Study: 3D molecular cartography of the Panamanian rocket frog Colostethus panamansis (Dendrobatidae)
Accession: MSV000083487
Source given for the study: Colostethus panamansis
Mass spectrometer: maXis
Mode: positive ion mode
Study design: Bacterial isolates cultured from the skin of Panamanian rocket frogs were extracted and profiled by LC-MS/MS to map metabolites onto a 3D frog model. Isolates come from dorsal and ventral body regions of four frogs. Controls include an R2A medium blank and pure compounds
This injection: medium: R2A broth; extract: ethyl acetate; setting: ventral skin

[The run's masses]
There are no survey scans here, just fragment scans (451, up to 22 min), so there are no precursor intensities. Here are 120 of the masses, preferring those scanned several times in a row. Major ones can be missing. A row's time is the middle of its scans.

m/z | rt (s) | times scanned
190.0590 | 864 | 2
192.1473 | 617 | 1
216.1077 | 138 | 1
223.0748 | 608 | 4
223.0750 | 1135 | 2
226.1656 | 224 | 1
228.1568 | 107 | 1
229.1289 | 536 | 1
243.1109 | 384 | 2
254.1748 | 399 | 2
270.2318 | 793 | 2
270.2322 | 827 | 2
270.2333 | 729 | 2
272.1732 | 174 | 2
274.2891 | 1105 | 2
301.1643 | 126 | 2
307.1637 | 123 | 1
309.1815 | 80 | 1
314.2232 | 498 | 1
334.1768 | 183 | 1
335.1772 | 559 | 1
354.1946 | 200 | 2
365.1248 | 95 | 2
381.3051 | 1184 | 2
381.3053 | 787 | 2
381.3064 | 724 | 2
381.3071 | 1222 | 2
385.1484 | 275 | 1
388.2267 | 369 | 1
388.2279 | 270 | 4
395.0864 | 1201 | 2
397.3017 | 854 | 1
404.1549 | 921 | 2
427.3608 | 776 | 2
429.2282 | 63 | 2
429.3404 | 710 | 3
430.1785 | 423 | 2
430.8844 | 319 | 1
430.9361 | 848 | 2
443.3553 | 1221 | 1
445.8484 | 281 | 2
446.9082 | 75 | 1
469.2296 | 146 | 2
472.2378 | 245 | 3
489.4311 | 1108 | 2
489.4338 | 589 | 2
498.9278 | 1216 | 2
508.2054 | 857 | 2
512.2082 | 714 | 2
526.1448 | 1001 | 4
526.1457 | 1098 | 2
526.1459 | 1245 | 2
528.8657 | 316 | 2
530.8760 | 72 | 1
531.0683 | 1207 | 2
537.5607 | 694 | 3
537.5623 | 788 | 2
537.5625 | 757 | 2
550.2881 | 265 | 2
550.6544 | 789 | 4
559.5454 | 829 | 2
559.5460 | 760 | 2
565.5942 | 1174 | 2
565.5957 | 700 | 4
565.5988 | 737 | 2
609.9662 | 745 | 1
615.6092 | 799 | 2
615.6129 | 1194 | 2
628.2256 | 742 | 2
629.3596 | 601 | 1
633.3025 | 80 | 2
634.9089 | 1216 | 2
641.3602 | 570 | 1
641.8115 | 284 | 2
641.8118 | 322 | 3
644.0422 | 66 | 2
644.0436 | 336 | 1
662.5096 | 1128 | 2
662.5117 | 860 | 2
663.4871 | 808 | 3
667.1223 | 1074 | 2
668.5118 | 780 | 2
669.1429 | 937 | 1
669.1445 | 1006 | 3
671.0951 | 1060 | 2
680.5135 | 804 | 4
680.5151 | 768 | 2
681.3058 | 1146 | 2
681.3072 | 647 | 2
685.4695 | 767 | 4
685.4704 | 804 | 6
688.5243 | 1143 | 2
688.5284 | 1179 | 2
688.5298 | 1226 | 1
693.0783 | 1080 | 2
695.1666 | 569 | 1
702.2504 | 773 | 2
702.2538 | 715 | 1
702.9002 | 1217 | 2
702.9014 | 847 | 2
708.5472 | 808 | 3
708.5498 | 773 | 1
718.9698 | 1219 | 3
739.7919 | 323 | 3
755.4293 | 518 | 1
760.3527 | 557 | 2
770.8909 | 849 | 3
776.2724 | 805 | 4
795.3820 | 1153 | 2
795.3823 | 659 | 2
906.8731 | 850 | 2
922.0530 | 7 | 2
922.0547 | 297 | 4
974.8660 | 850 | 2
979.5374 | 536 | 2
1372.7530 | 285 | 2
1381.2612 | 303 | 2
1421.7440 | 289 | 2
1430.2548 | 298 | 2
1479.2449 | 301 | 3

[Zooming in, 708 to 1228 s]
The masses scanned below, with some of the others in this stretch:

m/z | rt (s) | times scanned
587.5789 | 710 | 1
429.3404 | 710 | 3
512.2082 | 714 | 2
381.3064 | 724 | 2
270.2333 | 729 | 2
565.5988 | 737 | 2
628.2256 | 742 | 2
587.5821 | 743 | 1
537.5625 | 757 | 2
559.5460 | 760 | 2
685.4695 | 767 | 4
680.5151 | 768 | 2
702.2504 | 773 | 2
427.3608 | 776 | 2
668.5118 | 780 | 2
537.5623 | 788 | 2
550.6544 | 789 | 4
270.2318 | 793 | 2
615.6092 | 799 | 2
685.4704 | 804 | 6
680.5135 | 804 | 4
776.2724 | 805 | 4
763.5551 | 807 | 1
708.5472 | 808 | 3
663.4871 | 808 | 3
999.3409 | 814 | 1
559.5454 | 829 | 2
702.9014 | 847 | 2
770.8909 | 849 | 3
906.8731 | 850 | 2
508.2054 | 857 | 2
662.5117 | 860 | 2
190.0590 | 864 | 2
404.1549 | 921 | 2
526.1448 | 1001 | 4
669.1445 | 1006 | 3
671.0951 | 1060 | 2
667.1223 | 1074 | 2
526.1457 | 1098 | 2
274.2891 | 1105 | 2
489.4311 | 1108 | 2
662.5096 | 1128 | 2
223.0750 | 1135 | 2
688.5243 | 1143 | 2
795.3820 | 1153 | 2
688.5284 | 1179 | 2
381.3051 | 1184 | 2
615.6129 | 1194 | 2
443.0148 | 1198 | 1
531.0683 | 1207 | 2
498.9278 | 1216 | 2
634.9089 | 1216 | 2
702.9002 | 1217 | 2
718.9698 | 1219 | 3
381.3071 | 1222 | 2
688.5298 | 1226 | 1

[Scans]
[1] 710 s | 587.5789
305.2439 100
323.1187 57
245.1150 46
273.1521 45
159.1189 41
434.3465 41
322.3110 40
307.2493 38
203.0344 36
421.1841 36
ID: Tentative composition C37H76N2NaO+. Another ion of the same compound would help confirm this.

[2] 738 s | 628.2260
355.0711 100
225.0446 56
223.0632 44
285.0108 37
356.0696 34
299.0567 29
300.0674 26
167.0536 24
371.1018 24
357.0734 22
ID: Tentative composition C28H38NO15+. Estimated probability 0.68.
Peak formulas, by exact mass:
  167.0536 C5H11O6+
  285.0108 C7H9O12+
  299.0567 C16H11O6+
  300.0674 C19H10NO3+
  356.0696 C7H18NO15+

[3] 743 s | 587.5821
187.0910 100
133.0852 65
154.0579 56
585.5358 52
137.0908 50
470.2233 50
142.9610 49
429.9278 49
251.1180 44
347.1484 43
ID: Tentative composition C37H76N2NaO+. Another ion of the same compound would help confirm this.

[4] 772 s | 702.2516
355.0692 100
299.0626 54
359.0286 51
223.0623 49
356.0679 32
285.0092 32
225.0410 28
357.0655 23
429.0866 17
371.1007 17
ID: Likely siloxane background ion. Estimated probability 0.95.

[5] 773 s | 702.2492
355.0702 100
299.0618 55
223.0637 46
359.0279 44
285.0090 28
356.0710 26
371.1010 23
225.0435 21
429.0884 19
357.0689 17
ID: Likely siloxane background ion. Estimated probability 0.95.

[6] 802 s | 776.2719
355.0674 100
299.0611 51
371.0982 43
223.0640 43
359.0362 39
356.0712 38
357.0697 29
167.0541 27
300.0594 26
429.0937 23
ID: Likely siloxane background ion. Estimated probability 0.95.

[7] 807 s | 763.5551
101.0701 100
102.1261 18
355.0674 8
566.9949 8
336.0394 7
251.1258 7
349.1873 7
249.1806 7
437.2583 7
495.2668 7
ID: By mass alone: 102.1261 C6H16N+, 101.0701 C4H9N2O+.

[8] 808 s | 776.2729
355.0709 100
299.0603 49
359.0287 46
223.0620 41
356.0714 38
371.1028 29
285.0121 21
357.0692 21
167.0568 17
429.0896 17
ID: Likely siloxane background ion. Estimated probability 0.95.

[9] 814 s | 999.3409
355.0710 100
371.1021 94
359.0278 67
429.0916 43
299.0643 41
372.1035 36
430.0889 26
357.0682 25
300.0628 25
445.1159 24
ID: Likely siloxane background ion. Estimated probability 0.95.

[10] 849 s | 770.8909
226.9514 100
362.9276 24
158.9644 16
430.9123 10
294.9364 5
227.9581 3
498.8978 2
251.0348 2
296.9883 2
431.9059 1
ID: Reads as salt cluster ion (C12H22O20P2Na8K+). Estimated probability 0.59.

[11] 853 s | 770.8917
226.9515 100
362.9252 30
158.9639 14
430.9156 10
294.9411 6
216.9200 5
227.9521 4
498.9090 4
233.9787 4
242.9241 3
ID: Reads as salt cluster ion (C12H22O20P2Na8K+). Estimated probability 0.59.

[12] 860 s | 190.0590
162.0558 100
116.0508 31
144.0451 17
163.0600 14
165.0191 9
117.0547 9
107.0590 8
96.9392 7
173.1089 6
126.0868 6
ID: Tentative formulas, best first: C9H8N3O2+ 0.25.

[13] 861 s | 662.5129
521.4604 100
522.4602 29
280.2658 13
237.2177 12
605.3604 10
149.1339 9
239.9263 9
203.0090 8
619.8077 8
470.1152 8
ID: Tentative formulas, best first: C36H73NO7P+ 0.44. By mass alone: 149.1339 C11H17+.

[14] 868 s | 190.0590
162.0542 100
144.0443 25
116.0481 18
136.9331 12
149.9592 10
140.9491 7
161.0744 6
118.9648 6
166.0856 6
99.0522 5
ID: Tentative formulas, best first: C9H8N3O2+ 0.08.

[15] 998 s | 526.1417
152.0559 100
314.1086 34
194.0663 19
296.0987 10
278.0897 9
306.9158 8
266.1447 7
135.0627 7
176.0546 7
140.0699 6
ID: Tentative formulas, best first: C23H25N3NaO10+ 0.12.

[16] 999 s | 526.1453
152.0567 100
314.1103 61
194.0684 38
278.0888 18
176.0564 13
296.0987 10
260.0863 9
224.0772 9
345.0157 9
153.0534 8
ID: No annotation.

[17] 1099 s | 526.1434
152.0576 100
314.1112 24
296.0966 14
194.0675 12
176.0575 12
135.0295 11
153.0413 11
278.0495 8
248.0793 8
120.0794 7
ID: Unknown.

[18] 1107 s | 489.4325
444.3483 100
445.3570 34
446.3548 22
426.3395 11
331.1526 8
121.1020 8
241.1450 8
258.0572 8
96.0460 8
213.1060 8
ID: By mass alone: 121.1020 C9H13+, 96.0460 C5H6NO+.

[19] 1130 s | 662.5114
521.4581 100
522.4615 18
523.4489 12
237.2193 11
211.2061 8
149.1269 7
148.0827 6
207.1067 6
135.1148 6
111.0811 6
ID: By mass alone: 149.1269 C6H17N2O2+.

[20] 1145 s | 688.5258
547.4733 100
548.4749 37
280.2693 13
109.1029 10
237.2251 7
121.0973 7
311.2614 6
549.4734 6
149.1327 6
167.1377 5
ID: Tentative composition C38H75NO7P+.
Peak formulas, by exact mass:
  109.1029 C8H13+
  149.1327 C11H17+
  547.4733 C35H63O4+

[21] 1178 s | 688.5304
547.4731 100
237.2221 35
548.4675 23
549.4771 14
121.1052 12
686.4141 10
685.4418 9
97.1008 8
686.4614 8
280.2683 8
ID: Tentative composition C38H75NO7P+.
Peak formulas, by exact mass:
  97.1008 C7H13+
  237.2221 C16H29O+
  547.4731 C35H63O4+
  548.4675 C34H62NO4+

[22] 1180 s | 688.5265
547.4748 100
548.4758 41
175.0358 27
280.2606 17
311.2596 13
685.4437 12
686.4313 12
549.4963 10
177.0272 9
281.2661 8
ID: Tentative formulas, best first: C38H75NO7P+ 0.33.

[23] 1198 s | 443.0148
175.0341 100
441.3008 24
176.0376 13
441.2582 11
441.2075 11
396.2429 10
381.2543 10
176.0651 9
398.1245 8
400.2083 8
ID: No confident match or formula.

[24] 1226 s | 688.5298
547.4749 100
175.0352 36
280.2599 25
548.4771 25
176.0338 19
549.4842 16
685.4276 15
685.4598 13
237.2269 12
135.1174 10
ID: By mass alone: 135.1174 C10H15+.

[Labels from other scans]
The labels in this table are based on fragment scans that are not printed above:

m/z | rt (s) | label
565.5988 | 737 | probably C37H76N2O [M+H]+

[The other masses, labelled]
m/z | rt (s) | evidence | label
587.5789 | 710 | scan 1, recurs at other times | tentatively C37H76N2NaO+ (perhaps background, or a peak's tail)
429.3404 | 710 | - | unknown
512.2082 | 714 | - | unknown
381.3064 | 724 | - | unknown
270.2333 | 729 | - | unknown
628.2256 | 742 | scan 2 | tentatively C28H38NO15+
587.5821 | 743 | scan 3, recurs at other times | tentatively C37H76N2NaO+ (perhaps background, or a peak's tail)
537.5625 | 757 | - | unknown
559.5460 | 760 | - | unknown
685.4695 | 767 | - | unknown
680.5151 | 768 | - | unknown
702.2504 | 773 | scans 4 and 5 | probably a siloxane background ion
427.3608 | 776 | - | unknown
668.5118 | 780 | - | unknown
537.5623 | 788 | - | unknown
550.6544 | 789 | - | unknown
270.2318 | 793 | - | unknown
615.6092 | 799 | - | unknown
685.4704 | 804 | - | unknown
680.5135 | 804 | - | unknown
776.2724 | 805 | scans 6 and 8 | probably a siloxane background ion
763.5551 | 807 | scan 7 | unknown
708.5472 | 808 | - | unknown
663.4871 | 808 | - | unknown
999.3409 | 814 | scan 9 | probably a siloxane background ion
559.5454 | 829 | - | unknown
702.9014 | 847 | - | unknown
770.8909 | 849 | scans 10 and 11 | probably a salt cluster ion
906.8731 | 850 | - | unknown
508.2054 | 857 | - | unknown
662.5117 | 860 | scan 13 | unknown
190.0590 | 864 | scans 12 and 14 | unknown
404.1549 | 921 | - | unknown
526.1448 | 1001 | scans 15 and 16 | unknown
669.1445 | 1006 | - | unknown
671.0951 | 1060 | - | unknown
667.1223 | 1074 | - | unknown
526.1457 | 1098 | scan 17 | unknown
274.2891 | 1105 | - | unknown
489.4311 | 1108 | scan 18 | unknown
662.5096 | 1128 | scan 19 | unknown
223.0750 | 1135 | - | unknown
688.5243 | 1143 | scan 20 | tentatively C38H75NO7P+
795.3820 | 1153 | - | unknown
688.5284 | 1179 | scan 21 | tentatively C38H75NO7P+
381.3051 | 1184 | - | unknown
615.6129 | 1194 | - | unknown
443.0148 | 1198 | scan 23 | unknown
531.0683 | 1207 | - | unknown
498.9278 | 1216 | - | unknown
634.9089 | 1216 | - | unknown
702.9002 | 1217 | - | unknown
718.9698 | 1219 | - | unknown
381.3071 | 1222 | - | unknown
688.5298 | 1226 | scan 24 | unknown